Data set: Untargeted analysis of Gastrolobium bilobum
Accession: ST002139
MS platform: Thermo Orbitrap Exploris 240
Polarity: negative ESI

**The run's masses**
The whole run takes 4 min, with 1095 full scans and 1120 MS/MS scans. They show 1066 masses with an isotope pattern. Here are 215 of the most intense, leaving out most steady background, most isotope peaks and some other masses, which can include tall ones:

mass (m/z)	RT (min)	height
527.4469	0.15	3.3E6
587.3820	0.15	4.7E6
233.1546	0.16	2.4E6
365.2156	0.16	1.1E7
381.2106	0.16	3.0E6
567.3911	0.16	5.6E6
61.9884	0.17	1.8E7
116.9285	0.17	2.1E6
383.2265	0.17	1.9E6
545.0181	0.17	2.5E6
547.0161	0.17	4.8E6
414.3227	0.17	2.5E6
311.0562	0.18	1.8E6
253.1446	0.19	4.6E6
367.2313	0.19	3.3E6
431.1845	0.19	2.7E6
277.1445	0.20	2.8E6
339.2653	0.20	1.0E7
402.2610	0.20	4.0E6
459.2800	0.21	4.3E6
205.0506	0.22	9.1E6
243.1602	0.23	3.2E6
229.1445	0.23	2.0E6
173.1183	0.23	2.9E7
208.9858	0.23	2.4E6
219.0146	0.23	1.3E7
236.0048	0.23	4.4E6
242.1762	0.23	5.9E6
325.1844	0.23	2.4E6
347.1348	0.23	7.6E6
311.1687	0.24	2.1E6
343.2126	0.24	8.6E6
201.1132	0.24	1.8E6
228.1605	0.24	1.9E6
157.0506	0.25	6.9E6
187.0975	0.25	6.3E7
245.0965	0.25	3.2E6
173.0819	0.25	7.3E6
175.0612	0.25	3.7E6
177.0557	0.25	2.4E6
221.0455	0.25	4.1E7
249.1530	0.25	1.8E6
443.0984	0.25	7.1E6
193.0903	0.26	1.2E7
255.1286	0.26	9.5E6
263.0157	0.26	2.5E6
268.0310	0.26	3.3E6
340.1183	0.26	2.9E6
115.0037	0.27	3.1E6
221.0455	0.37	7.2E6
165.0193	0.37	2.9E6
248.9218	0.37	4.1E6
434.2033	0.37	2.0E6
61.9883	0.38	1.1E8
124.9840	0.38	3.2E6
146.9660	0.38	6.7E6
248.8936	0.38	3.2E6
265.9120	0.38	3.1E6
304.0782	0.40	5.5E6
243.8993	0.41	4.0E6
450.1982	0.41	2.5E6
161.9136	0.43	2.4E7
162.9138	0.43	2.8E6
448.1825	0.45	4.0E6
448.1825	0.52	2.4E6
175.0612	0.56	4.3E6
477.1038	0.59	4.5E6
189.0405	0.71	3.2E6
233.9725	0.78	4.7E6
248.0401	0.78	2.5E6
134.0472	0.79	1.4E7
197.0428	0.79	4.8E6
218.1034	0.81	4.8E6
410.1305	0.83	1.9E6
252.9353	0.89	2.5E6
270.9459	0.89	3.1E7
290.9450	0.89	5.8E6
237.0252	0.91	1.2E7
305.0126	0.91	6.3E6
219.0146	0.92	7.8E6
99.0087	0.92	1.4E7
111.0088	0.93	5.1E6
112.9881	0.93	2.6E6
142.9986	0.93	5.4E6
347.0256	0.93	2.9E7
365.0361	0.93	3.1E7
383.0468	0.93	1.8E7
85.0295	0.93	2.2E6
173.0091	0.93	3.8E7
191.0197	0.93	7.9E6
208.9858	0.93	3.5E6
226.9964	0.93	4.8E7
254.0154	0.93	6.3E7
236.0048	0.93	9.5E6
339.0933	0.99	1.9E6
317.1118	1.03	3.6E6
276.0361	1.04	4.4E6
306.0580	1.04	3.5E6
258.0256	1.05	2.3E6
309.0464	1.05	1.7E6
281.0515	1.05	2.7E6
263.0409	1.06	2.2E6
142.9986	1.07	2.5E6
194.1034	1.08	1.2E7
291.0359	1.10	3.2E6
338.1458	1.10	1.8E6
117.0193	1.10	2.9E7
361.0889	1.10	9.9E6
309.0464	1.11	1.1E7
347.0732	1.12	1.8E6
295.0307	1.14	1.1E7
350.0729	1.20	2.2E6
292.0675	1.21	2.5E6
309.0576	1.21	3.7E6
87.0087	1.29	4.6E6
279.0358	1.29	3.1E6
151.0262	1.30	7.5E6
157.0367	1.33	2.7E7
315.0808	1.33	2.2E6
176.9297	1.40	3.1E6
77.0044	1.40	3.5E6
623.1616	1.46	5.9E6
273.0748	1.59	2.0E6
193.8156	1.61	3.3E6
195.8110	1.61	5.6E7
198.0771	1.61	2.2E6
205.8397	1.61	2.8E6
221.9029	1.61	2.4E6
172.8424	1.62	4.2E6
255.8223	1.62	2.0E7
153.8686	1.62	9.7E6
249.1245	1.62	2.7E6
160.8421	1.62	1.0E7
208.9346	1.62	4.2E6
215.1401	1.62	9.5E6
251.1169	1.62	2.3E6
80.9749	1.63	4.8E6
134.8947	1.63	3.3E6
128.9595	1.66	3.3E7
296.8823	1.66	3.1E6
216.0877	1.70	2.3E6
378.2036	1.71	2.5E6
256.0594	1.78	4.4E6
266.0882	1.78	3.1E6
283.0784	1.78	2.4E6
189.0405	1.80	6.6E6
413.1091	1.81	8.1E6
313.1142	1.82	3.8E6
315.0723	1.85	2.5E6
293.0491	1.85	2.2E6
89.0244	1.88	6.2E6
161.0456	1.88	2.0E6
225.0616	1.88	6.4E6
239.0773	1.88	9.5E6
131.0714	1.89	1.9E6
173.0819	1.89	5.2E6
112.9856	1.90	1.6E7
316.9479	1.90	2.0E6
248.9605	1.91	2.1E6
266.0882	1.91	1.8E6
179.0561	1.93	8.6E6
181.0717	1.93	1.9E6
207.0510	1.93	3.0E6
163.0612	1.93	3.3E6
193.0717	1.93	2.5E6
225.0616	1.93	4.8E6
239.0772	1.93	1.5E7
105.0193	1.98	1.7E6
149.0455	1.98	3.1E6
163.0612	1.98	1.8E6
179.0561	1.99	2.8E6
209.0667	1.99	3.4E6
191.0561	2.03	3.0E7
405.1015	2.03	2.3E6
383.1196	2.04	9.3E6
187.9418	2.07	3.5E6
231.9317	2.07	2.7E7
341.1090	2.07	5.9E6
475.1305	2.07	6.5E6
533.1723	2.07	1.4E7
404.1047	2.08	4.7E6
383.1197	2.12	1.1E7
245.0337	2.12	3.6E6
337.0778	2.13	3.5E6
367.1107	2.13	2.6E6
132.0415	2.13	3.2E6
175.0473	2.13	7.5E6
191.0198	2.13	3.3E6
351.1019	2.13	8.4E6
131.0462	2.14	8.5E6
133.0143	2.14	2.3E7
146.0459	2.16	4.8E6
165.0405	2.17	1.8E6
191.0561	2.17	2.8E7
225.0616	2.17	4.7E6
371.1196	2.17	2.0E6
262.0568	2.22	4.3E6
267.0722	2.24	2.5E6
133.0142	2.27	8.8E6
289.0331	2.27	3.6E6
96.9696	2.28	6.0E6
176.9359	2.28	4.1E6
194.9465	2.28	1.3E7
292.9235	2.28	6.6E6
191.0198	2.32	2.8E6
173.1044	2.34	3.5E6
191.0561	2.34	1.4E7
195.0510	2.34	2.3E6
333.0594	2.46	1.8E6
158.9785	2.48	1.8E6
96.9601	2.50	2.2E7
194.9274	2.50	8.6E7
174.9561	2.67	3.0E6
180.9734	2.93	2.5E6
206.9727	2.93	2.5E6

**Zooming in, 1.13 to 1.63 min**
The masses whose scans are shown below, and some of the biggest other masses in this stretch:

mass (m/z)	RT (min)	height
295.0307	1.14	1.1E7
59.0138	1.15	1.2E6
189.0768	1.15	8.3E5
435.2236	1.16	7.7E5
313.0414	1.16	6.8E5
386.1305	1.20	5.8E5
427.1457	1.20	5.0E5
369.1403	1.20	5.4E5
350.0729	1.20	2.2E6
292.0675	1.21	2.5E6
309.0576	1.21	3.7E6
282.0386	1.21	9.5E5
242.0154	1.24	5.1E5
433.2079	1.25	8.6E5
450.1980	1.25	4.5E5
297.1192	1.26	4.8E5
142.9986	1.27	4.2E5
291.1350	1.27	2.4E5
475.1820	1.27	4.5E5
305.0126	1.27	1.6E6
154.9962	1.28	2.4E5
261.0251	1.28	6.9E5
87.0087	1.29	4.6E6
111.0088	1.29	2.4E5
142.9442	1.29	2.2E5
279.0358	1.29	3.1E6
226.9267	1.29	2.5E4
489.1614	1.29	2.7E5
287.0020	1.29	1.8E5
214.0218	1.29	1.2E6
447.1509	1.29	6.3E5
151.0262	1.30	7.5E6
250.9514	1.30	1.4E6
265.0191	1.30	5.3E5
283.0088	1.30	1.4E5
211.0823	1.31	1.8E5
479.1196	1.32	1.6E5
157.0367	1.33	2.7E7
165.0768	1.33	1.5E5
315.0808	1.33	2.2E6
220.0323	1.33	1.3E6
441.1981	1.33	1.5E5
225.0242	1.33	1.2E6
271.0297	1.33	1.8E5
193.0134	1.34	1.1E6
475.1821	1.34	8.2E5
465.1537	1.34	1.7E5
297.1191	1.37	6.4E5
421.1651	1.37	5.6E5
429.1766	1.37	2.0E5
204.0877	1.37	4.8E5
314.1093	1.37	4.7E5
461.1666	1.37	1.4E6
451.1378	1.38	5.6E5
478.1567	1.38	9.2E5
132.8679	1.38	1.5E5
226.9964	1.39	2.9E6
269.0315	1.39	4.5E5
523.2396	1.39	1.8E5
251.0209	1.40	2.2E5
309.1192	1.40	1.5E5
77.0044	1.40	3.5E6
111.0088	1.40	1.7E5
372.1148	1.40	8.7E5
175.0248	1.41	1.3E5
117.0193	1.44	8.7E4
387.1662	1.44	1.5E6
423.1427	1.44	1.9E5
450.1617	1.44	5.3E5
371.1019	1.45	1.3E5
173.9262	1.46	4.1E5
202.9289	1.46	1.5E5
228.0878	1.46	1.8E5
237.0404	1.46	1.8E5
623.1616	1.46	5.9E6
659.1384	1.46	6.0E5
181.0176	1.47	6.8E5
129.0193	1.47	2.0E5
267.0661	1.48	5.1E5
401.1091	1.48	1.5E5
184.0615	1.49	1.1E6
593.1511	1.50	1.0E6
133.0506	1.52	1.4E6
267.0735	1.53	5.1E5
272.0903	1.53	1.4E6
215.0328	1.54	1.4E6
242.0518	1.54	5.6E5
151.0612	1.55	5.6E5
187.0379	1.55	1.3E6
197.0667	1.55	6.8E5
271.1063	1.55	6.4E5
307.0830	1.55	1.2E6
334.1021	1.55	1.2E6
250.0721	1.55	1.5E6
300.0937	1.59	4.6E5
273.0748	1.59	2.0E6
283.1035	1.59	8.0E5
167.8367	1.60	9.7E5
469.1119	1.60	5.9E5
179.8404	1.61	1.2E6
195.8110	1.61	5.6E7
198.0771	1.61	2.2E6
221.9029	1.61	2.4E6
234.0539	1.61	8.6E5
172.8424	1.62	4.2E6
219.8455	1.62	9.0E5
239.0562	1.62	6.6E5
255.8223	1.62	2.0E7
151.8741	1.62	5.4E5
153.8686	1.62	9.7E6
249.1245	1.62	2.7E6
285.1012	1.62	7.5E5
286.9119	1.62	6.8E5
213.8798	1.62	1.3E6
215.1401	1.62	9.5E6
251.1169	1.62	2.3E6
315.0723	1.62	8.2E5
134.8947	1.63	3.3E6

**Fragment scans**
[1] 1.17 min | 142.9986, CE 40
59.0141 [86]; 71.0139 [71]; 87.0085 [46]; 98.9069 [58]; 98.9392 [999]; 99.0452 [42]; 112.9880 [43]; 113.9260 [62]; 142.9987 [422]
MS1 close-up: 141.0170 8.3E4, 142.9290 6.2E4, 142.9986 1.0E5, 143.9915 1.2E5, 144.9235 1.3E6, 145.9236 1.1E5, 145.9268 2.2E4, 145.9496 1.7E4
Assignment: Ion C5H3O5-, likely [M-H]- of C5H4O5; structure open. Some main peaks are unassigned, so the spectrum may be mixed.

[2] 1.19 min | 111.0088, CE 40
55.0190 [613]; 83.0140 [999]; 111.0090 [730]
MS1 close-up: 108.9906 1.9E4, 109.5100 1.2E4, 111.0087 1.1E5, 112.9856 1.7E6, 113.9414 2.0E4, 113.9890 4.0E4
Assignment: Ion C5H3O3-, likely [M-H]- of C5H4O3; structure open. Confidence 0.98.
Assigned peaks:
m/z 55.0190 C3H3O-
m/z 83.0140 C4H3O2-
m/z 111.0090 C5H3O3- (precursor)
Ranked candidates for C5H4O3 [M-H]-:
3-hydroxy-2H-pyran-2-one, O=c1occcc1O: 0.13
2-hydroxyfuran-3-carbaldehyde, O=Cc1ccoc1O: 0.06
5-hydroxyfuran-2-carbaldehyde, O=Cc1ccc(O)o1: 0.06
3-hydroxyfuran-2-carbaldehyde, O=Cc1occc1O: 0.04
5-hydroxycyclopent-3-ene-1,2-dione, O=C1C=CC(O)C1=O (in silico): 0.04
something else: 0.67

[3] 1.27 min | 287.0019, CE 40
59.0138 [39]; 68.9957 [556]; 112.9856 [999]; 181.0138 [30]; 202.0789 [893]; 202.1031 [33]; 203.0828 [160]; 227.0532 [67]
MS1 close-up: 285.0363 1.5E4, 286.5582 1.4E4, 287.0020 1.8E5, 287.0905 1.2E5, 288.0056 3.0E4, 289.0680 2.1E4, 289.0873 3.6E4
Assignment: The ion is C8H8NaO10-. This ion alone may not settle the call. Confidence 0.92.
Assigned peaks:
m/z 68.9957 CH2NaO2-
m/z 112.9856 C2H2NaO4-

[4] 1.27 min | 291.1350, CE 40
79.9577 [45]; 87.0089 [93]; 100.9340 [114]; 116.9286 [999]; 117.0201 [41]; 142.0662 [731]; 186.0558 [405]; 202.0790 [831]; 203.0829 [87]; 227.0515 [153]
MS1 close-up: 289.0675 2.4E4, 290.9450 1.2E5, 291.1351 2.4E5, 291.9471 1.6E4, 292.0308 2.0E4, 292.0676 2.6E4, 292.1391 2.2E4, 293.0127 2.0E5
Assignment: Small ions: 142.0662 C10H8N-, 87.0089 C3H3O3-.

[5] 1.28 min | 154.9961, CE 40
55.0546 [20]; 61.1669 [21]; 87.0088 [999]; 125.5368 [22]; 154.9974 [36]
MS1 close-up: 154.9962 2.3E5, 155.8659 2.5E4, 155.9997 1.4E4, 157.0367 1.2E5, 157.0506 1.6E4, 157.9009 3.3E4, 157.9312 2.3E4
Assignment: Tentative composition C4H4NaO5-. This ion alone may not settle the call. Confidence 0.86.
Assigned peaks:
m/z 87.0088 C3H3O3-
m/z 154.9974 C4H4NaO5- (precursor)

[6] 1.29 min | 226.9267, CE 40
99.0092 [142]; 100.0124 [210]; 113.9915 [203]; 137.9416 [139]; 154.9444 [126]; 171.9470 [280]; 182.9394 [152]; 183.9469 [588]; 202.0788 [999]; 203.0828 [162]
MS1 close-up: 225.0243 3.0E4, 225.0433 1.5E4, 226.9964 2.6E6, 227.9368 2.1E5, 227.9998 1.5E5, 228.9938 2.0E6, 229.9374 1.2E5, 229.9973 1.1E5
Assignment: Unassigned. The spectrum may be mixed.

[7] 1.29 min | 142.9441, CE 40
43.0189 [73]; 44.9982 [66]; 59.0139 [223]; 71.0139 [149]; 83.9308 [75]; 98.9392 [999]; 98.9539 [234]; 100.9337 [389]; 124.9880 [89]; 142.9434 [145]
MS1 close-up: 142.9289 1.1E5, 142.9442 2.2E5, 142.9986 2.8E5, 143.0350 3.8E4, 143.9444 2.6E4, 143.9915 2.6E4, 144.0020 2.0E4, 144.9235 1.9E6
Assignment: Losses from the precursor: C2H2O to 100.9337. The spectrum may be mixed.

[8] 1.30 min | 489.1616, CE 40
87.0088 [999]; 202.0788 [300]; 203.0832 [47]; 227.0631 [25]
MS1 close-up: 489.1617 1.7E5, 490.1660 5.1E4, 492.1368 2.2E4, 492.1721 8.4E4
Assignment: Tentative composition C21H29O13-. Confidence 0.52.
Assigned peaks:
m/z 87.0088 C3H3O3-

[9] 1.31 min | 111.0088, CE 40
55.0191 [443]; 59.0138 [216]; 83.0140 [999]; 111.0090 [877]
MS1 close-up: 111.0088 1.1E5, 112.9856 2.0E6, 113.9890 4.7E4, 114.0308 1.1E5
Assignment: Ion C5H3O3-, likely [M-H]- of C5H4O3; structure open. Confidence 0.98.
Assigned peaks:
m/z 55.0191 C3H3O-
m/z 83.0140 C4H3O2-
m/z 111.0090 C5H3O3- (precursor)
Ranked candidates for C5H4O3 [M-H]-:
3-hydroxy-2H-pyran-2-one, O=c1occcc1O: 0.13
2-hydroxyfuran-3-carbaldehyde, O=Cc1ccoc1O: 0.06
5-hydroxyfuran-2-carbaldehyde, O=Cc1ccc(O)o1: 0.06
3-hydroxyfuran-2-carbaldehyde, O=Cc1occc1O: 0.04
5-hydroxycyclopent-3-ene-1,2-dione, O=C1C=CC(O)C1=O (in silico): 0.04
something else: 0.67

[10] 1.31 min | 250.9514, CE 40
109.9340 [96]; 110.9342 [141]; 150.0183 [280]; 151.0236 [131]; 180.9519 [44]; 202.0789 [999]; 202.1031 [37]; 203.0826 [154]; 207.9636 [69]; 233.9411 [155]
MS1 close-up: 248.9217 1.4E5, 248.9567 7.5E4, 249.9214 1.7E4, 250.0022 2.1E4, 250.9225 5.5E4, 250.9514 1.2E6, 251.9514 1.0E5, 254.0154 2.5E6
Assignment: Reads as inorganic or metal-containing ion. A better scan would help confirm this. Confidence 0.78.

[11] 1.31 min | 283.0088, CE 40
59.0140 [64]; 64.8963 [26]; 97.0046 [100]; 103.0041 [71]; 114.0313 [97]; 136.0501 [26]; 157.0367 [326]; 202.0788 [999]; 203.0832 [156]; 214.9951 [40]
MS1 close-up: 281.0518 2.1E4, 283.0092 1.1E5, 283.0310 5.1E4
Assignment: Small ions: 103.0041 C3H3O4-, 59.0140 C2H3O2-.

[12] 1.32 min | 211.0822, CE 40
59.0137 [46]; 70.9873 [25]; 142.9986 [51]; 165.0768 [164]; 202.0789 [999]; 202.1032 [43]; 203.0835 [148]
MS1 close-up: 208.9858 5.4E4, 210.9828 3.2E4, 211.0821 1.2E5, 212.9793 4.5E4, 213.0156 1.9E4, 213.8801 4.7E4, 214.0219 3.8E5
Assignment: Tentative composition C7H15O7-. Some main peaks are unassigned, so the spectrum may be mixed.

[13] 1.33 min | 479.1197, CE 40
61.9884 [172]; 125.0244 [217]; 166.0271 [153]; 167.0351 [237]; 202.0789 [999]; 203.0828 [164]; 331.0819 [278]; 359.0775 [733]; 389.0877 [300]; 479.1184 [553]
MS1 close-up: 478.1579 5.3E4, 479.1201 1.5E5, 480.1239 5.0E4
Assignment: The ion is C22H23O12-. Confidence 1.00. Likely class: Flavonoids.
Assigned peaks:
m/z 125.0244 C6H5O3-
m/z 166.0271 C8H6O4-•
m/z 167.0351 C8H7O4-
m/z 331.0819 C17H15O7-
m/z 359.0775 C18H15O8-
m/z 389.0877 C19H17O9-
m/z 479.1184 C22H23O12- (precursor)

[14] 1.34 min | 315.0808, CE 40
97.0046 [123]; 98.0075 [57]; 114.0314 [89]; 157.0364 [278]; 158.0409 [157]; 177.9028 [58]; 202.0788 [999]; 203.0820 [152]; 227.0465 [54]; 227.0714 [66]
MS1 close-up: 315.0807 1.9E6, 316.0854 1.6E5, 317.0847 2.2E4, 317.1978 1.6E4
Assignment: The ion is C8H11N8O6-. A better scan would help confirm this. Some main peaks are unassigned, so the spectrum may be mixed.

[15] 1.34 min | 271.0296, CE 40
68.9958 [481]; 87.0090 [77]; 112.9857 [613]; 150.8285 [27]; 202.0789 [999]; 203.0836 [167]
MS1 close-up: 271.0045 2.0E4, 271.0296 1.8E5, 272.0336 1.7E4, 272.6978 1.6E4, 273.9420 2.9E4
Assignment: The ion is C6H6F3N4O5-. This ion alone may not settle the call. Some main peaks are unassigned, so the spectrum may be mixed.

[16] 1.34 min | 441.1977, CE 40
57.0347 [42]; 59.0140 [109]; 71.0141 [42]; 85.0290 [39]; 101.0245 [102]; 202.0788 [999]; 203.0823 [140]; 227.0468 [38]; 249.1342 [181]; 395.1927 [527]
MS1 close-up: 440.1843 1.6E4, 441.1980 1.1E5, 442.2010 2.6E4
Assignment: Tentative composition C18H33O12-. Confidence 0.73.
Assigned peaks:
m/z 57.0347 C3H5O-
m/z 59.0140 C2H3O2-
m/z 71.0141 C3H3O2-
m/z 101.0245 C4H5O3-
m/z 249.1342 C11H21O6-
m/z 395.1927 C17H31O10-

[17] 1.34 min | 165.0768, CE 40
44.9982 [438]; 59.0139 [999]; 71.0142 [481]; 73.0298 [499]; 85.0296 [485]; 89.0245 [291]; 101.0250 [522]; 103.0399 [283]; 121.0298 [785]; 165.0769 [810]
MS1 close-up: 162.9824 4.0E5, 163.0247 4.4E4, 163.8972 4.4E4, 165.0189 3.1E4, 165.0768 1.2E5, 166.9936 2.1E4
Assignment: Elutes with scan 12, which has this ion among its fragments, so it may be a piece broken off in the ion source. From this scan alone: [M-H]- of C6H14O5, probably Fucitol, CC(O)C(O)C(O)C(O)CO. Confidence 0.70. Likely class: Organooxygen compounds.
Assigned peaks:
m/z 44.9982 CHO2-
m/z 59.0139 C2H3O2-
m/z 71.0142 C3H3O2-
m/z 73.0298 C3H5O2-
m/z 85.0296 C4H5O2-
m/z 89.0245 C3H5O3-
m/z 101.0250 C4H5O3-
m/z 103.0399 C4H7O3-
m/z 165.0769 C6H13O5- (precursor)
Ranked candidates for C6H14O5 [M-H]-:
Fucitol, CC(O)C(O)C(O)C(O)CO: 0.70
something else: 0.30

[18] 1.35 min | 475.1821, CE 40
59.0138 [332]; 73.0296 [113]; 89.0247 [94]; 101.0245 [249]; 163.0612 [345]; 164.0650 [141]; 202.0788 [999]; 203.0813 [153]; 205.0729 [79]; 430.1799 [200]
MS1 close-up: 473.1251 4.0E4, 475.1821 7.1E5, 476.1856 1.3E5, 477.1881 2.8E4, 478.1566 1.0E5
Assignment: The ion is C21H31O12-. Confidence 1.00.
Assigned peaks:
m/z 59.0138 C2H3O2-
m/z 73.0296 C3H5O2-
m/z 89.0247 C3H5O3-
m/z 101.0245 C4H5O3-
m/z 163.0612 C6H11O5-

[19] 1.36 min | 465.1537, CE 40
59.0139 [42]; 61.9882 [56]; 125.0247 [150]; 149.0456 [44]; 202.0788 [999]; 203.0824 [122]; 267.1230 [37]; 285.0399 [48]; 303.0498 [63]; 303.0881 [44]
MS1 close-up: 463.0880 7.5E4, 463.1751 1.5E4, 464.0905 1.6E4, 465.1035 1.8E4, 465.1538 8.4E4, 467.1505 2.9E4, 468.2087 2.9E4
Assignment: Ion C20H30ClO10-, likely [M+Cl]- of C20H30O10; structure open. This ion alone may not settle the call. Confidence 0.90.
Assigned peaks:
m/z 59.0139 C2H3O2-
m/z 125.0247 C6H5O3-
m/z 149.0456 C5H9O5-
m/z 303.0498 C9H16ClO9-

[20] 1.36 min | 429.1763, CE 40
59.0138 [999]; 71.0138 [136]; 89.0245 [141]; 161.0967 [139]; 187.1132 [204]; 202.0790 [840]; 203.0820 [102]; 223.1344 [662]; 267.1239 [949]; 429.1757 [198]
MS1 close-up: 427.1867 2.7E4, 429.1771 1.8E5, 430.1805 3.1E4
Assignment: Elutes with scan 19, and the two masses fit one molecule, C20H30O10, as [M+Cl]- there and [M-H]- here. That would make the ion C20H29O10-.
Assigned peaks:
m/z 59.0138 C2H3O2-
m/z 71.0138 C3H3O2-
m/z 89.0245 C3H5O3-
m/z 161.0967 C11H13O-
m/z 187.1132 C13H15O-
m/z 223.1344 C13H19O3-
m/z 267.1239 C14H19O5-
m/z 429.1757 C20H29O10- (precursor)

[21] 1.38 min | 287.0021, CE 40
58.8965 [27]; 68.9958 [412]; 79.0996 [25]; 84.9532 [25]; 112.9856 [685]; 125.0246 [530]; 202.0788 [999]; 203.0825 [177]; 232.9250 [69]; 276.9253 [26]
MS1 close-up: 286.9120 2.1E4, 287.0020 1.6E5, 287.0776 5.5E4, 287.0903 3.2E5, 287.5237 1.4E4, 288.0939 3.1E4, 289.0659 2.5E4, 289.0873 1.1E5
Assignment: The ion is C8H8NaO10-. This ion alone may not settle the call. Confidence 0.92. The spectrum may be mixed.
Assigned peaks:
m/z 68.9958 CH2NaO2-
m/z 112.9856 C2H2NaO4-
m/z 125.0246 C6H5O3-

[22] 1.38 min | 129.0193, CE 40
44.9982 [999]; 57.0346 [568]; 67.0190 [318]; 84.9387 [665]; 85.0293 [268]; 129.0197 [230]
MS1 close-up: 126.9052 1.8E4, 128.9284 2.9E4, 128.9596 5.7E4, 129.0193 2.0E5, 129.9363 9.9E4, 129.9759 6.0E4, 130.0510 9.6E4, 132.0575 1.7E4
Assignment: Ion C5H5O4-, likely [M-H]- of C5H6O4; structure open. Confidence 0.96.
Assigned peaks:
m/z 44.9982 CHO2-
m/z 57.0346 C3H5O-
m/z 67.0190 C4H3O-
m/z 85.0293 C4H5O2-
m/z 129.0197 C5H5O4- (precursor)
Ranked candidates for C5H6O4 [M-H]-:
O=C(O)C(O)=CC=CO (in silico): 0.14
4-formyloxybut-2-enoic acid, O=COCC=CC(=O)O: 0.09
O=C1CCC(C(=O)O)O1: 0.04
5-hydroxy-5-(hydroxymethyl)furan-2-one, O=C1C=CC(O)(CO)O1: 0.03
something else: 0.70

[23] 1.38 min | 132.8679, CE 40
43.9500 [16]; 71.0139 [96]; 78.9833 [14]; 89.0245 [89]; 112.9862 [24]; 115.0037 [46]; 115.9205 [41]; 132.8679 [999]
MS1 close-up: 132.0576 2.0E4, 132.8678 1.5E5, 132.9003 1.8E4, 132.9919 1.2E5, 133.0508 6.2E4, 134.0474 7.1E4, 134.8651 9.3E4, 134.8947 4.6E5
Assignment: No confident match or formula. The spectrum may be mixed.

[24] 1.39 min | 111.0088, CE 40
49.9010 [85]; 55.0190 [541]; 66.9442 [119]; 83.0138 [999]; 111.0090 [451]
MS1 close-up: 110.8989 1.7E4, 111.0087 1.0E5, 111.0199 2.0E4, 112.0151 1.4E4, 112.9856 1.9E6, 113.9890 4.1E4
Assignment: Ion C5H3O3-, likely [M-H]- of C5H4O3; structure open. Confidence 0.98.
Assigned peaks:
m/z 55.0190 C3H3O-
m/z 83.0138 C4H3O2-
m/z 111.0090 C5H3O3- (precursor)
Ranked candidates for C5H4O3 [M-H]-:
3-hydroxy-2H-pyran-2-one, O=c1occcc1O: 0.13
2-hydroxyfuran-3-carbaldehyde, O=Cc1ccoc1O: 0.06
5-hydroxyfuran-2-carbaldehyde, O=Cc1ccc(O)o1: 0.06
3-hydroxyfuran-2-carbaldehyde, O=Cc1occc1O: 0.04
5-hydroxycyclopent-3-ene-1,2-dione, O=C1C=CC(O)C1=O (in silico): 0.04
something else: 0.67

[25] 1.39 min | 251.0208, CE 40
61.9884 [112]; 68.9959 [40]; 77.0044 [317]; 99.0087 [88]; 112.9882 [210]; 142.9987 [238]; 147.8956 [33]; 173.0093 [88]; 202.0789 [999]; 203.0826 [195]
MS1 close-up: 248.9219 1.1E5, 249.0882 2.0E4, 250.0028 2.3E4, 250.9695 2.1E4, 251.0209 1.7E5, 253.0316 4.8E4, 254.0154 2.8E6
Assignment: Small ions: 173.0093 C6H5O6-, 142.9987 C5H3O5-, 99.0087 C4H3O3-.

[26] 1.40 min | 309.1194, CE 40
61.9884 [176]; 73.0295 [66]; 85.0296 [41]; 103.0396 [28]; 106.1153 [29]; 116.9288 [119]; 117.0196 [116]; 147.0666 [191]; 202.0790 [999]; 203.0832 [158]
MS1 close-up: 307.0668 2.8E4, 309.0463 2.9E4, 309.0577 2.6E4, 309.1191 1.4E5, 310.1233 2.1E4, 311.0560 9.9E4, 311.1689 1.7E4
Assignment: Losses from the precursor: C6H10O5 to 147.0666. Small ions: 147.0666 C6H11O4-, 117.0196 C4H5O4-, 73.0295 C3H5O2-.

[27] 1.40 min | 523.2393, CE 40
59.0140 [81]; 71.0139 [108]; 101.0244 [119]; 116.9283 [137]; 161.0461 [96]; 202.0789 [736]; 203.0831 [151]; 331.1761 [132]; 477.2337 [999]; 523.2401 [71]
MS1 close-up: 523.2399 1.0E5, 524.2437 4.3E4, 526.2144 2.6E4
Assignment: Tentative composition C23H39O13-. Confidence 0.81.
Assigned peaks:
m/z 59.0140 C2H3O2-
m/z 71.0139 C3H3O2-
m/z 101.0244 C4H5O3-
m/z 161.0461 C6H9O5-
m/z 331.1761 C16H27O7-
m/z 477.2337 C22H37O11-
m/z 523.2401 C23H39O13- (precursor)

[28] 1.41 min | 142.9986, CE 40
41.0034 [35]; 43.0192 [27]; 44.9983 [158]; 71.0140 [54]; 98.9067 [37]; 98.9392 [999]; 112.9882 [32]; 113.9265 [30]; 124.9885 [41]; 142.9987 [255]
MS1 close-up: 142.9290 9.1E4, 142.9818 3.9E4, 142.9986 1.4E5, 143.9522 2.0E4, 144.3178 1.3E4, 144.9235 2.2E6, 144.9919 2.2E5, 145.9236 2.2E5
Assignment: Ion C5H3O5-, likely [M-H]- of C5H4O5; structure open. Some main peaks are unassigned, so the spectrum may be mixed.

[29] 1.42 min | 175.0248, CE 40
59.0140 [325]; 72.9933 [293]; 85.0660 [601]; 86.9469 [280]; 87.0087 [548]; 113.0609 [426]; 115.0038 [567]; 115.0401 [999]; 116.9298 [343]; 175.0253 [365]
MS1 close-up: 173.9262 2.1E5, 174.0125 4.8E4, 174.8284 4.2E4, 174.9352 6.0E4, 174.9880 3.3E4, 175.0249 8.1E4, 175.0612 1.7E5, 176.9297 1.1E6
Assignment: The ion is C6H7O6-. Confidence 1.00.
Assigned peaks:
m/z 59.0140 C2H3O2-
m/z 72.9933 C2HO3-
m/z 87.0087 C3H3O3-
m/z 115.0038 C4H3O4-
m/z 175.0253 C6H7O6- (precursor)

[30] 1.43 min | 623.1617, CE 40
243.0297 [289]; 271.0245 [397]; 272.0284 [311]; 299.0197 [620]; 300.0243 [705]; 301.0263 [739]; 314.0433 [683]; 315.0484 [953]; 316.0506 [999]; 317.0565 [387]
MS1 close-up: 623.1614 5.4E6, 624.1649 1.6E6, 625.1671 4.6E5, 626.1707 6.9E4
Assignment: The ion is C28H31O16-.

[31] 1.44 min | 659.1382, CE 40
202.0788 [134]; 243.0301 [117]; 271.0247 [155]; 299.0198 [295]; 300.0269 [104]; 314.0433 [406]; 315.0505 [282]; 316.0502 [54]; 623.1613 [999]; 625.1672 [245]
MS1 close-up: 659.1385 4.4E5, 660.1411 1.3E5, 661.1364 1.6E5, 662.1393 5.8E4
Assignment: Putatively isorhamnetin-3-O-rutinoside (C28H32O16, [M+Cl]-): COc1cc(-c2oc3cc(O)cc(O)c3c(=O)c2OC2OC(COC3OC(C)C(O)C(O)C3O)C(O)C(O)C2O)ccc1O No standard was run, so an isomer is possible. Compound class: Phenylpropanoids and polyketides / Flavonoids.
Assigned peaks:
m/z 243.0301 C13H7O5-
m/z 300.0269 C15H8O7-•
m/z 314.0433 C16H10O7-•
m/z 315.0505 C16H11O7-
m/z 623.1613 C28H31O16-

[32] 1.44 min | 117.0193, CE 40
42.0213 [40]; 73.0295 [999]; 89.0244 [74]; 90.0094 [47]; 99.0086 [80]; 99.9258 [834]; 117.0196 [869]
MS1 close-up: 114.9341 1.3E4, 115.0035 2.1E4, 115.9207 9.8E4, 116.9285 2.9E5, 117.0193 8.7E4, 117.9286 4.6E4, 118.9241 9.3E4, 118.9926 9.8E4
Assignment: The ion is C4H5O4-. Confidence 1.00.
Assigned peaks:
m/z 73.0295 C3H5O2-
m/z 89.0244 C3H5O3-
m/z 99.0086 C4H3O3-
m/z 117.0196 C4H5O4- (precursor)

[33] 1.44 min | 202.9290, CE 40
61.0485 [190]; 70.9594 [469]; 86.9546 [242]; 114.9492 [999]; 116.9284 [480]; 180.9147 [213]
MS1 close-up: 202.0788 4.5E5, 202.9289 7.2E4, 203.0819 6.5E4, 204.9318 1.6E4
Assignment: Reads as inorganic or metal-containing ion. Confidence 0.65.

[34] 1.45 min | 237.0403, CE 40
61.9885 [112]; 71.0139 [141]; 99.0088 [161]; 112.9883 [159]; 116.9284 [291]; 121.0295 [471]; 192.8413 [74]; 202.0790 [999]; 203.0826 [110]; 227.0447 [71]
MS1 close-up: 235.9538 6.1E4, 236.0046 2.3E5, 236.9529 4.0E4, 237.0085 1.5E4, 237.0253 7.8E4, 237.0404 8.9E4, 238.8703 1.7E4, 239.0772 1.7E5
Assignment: Tentative composition C11H9O6-. Some main peaks are unassigned, so the spectrum may be mixed. The spectrum may be mixed.

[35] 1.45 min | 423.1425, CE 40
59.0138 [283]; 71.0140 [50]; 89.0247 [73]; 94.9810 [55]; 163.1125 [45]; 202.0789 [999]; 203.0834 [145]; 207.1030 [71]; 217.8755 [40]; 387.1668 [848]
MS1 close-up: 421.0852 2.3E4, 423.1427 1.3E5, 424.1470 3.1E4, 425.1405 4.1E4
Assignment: Tentative composition C18H28ClO9-. This ion alone may not settle the call. Confidence 0.69.
Assigned peaks:
m/z 59.0138 C2H3O2-
m/z 71.0140 C3H3O2-
m/z 89.0247 C3H5O3-
m/z 163.1125 C11H15O-
m/z 207.1030 C12H15O3-
m/z 387.1668 C18H27O9-

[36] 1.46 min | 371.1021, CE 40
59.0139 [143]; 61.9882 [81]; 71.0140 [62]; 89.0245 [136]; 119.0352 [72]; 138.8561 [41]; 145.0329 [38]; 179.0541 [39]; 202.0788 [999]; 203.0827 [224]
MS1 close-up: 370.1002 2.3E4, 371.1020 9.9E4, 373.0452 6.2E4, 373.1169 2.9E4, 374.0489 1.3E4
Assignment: Small ions: 119.0352 C4H7O4-, 89.0245 C3H5O3-, 71.0140 C3H3O2-, 59.0139 C2H3O2-.

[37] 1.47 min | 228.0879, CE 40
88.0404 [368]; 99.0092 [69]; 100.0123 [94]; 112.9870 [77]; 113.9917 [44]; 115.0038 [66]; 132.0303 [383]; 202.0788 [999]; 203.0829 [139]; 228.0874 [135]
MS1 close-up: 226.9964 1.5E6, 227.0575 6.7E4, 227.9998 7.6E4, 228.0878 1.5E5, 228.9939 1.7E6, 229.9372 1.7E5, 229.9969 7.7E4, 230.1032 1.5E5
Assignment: Small ions: 115.0038 C4H3O4-, 99.0092 C4H3O3-, 88.0404 C3H6NO2-.

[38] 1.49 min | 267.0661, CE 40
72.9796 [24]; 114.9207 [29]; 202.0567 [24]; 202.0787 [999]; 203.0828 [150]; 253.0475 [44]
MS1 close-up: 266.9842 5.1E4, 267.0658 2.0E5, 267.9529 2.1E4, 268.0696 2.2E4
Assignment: The ion is C16H11O4-. A better scan would help confirm this.

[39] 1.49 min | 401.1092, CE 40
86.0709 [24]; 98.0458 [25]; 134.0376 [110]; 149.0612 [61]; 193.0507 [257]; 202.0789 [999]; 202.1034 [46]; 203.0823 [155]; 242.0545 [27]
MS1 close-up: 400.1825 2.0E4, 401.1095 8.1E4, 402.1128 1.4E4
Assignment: [M+HCOO]- of C16H20O9; a weak lead is Feruloyl Hexoside, COc1cc(C=CC(=O)OC2OC(CO)C(O)C(O)C2O)ccc1O or something close to it. Confidence 0.57.
Assigned peaks:
m/z 134.0376 C8H6O2-•
m/z 149.0612 C9H9O2-
m/z 193.0507 C10H9O4-
Ranked candidates for C16H20O9 [M+HCOO]-:
Feruloyl Hexoside, COc1cc(C=CC(=O)OC2OC(CO)C(O)C(O)C2O)ccc1O: 0.36
COc1cc(C=CC(=O)O)ccc1OC1OC(CO)C(O)C(O)C1O: 0.03
something else: 0.61

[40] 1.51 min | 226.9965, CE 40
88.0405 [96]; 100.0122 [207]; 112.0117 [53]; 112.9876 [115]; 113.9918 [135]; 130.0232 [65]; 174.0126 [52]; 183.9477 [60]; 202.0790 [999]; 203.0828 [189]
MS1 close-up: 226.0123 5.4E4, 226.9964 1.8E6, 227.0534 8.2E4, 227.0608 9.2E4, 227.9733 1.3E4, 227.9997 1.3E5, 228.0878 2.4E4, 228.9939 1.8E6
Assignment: Tentative composition C6H8ClO7-. This ion alone may not settle the call. Some main peaks are unassigned, so the spectrum may be mixed.

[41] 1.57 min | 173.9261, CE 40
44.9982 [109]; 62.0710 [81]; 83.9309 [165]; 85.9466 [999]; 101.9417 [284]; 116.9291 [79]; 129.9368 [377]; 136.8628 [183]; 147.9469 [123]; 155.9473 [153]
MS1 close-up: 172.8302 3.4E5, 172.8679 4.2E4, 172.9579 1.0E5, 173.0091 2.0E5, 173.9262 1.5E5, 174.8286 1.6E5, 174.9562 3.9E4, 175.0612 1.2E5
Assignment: Reads as inorganic or metal-containing ion. Confidence 0.80.

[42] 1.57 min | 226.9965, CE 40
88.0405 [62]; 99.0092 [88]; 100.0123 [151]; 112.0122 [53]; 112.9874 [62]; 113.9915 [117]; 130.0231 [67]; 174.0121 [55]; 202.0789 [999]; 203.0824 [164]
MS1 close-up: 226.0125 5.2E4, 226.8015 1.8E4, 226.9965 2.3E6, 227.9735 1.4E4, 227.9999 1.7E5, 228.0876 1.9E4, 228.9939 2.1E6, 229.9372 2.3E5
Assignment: Tentative composition C6H8ClO7-. This ion alone may not settle the call. Some main peaks are unassigned, so the spectrum may be mixed.

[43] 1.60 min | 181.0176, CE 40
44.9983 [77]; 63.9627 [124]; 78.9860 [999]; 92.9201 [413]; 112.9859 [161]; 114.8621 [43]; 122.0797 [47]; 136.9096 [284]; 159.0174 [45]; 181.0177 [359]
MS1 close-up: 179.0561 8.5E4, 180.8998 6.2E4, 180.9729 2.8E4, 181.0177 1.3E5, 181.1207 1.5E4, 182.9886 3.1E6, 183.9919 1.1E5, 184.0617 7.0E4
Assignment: Tentative composition C5H9O5S-. Confidence 0.52.
Assigned peaks:
m/z 44.9983 CHO2-
m/z 78.9860 CH3O2S-
m/z 181.0177 C5H9O5S- (precursor)
Ranked candidates:
(2,2-dihydroxy-4-methyloxathiolan-4-yl) formate, CC1(OC=O)COS(O)(O)C1 as [M-H]-: 0.20
1,1-dioxothiolan-3-ol, O=S1(=O)CCC(O)C1 as [M+HCOO]-: 0.05
(2,2-dihydroxy-5-methyloxathiolan-4-yl) formate, CC1OS(O)(O)CC1OC=O as [M-H]-: 0.04
something else: 0.71

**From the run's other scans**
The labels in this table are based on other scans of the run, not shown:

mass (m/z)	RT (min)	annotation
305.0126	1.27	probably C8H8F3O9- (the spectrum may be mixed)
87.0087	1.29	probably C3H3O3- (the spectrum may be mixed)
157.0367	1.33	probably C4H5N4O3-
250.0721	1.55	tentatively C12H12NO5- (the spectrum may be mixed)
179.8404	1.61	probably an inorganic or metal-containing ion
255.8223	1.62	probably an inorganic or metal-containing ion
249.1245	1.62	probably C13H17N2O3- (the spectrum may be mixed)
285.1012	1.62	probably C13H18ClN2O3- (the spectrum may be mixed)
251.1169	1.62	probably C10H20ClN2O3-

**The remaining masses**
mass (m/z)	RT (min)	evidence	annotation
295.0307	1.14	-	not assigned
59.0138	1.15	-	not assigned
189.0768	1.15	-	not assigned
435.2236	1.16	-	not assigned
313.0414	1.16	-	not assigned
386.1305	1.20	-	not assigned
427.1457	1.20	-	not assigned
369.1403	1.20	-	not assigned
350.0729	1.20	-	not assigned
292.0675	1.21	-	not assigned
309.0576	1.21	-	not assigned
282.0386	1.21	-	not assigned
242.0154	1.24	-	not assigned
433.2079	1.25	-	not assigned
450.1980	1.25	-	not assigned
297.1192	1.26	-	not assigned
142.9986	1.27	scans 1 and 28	probably C5H4O5 [M-H]- (the spectrum may be mixed)
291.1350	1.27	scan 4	not assigned
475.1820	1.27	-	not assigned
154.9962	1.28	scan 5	tentatively C4H4NaO5-
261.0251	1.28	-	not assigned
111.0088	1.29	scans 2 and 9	probably C5H4O3 [M-H]-
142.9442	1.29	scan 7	not assigned
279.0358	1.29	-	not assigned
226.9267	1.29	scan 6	not assigned
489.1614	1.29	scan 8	tentatively C21H29O13-
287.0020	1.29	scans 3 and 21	probably C8H8NaO10-
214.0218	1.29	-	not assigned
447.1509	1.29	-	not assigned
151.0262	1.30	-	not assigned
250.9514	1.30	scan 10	probably an inorganic or metal-containing ion
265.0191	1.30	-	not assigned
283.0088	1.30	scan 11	not assigned
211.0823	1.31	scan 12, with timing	probably [M+HCOO]- of the molecule that gives 165.0768 (likely Fucitol)
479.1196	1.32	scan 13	C22H23O12-
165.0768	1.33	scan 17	likely Fucitol, C6H14O5 [M-H]-
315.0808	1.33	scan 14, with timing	probably [2M-H]- of the molecule that gives 157.0367 (C4H6N4O3)
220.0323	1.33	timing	probably [M+NO3]- of the molecule that gives 157.0367 (C4H6N4O3)
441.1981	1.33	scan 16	tentatively C18H33O12-
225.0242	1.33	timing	probably [M-H+HCOONa]- of the molecule that gives 157.0367 (C4H6N4O3)
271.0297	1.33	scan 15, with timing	probably [M+CF3COO]- of the molecule that gives 157.0367 (C4H6N4O3)
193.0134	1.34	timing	probably [M+Cl]- of the molecule that gives 157.0367 (C4H6N4O3)
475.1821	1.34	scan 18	C21H31O12-
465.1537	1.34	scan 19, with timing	probably [M+Cl]- of the molecule that gives 429.1766 (C20H30O10)
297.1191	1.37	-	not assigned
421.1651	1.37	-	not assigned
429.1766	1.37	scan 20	probably C20H30O10 [M-H]-
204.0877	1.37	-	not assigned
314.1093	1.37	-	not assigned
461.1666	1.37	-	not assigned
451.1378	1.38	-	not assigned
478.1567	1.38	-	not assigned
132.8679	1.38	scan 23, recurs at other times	not assigned (perhaps background, or a peak's tail)
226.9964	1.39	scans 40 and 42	tentatively C6H8ClO7- (the spectrum may be mixed)
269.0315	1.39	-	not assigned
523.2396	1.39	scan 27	tentatively C23H39O13-
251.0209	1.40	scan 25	not assigned
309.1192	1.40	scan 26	not assigned
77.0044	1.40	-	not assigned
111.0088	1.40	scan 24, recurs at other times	probably C5H4O3 [M-H]- (perhaps background, or a peak's tail)
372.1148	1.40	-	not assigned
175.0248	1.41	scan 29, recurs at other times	C6H7O6- (perhaps background, or a peak's tail)
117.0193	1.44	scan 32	C4H5O4-
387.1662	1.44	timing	probably [M-H]- of the molecule that gives 423.1427 (tentatively C18H28O9)
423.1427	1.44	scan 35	tentatively C18H28ClO9-, which with 387.1662 and 450.1617 fits [M+Cl]- of C18H28O9
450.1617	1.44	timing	probably [M+NO3]- of the molecule that gives 423.1427 (tentatively C18H28O9)
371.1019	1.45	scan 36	not assigned
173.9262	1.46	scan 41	probably an inorganic or metal-containing ion
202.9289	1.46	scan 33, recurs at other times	probably an inorganic or metal-containing ion (perhaps background, or a peak's tail)
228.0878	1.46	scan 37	not assigned
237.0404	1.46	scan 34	tentatively C11H9O6- (the spectrum may be mixed)
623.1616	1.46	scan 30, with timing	probably [M-H]- of the molecule that gives 659.1384 (putatively isorhamnetin-3-O-rutinoside or an isomer)
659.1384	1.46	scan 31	putatively isorhamnetin-3-O-rutinoside or an isomer, C28H32O16 [M+Cl]-
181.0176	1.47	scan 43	tentatively C5H9O5S-
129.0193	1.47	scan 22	probably C5H6O4 [M-H]-
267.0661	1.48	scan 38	probably C16H11O4-
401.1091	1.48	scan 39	tentatively Feruloyl Hexoside or an isomer, C16H20O9 [M+HCOO]-
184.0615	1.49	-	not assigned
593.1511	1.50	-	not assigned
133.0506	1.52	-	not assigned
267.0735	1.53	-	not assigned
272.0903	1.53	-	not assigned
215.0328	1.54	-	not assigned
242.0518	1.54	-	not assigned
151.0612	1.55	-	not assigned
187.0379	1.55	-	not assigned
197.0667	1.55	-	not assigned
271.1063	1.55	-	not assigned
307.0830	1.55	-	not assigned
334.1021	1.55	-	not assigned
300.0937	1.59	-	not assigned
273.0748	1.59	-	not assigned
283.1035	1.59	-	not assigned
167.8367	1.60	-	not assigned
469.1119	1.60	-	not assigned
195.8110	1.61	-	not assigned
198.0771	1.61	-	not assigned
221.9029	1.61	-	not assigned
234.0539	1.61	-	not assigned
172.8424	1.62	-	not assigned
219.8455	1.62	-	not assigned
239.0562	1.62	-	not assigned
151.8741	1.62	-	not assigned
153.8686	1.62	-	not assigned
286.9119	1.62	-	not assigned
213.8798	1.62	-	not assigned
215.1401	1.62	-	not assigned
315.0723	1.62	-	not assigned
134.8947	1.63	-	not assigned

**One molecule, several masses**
- At 1.33 min, 2 masses probably come from one molecule, likely Fucitol (C6H14O5): 165.0768 [M-H]- and 211.0823 [M+HCOO]-.
- At 1.33 min, 6 masses probably come from one molecule, C4H6N4O3: 157.0367 [M-H]-, 193.0134 [M+Cl]-, 220.0323 [M+NO3]-, 225.0242 [M-H+HCOONa]-, 271.0297 [M+CF3COO]- and 315.0808 [2M-H]-.
- At 1.37 min, 2 masses probably come from one molecule, C20H30O10: 429.1766 [M-H]- and 465.1537 [M+Cl]-.
- At 1.44 min, 3 masses probably come from one molecule, C18H28O9: 423.1427 [M+Cl]-, 387.1662 [M-H]- and 450.1617 [M+NO3]-.
- At 1.46 min, 2 masses probably come from one molecule, putatively isorhamnetin-3-O-rutinoside or an isomer (C28H32O16): 659.1384 [M+Cl]- and 623.1616 [M-H]-.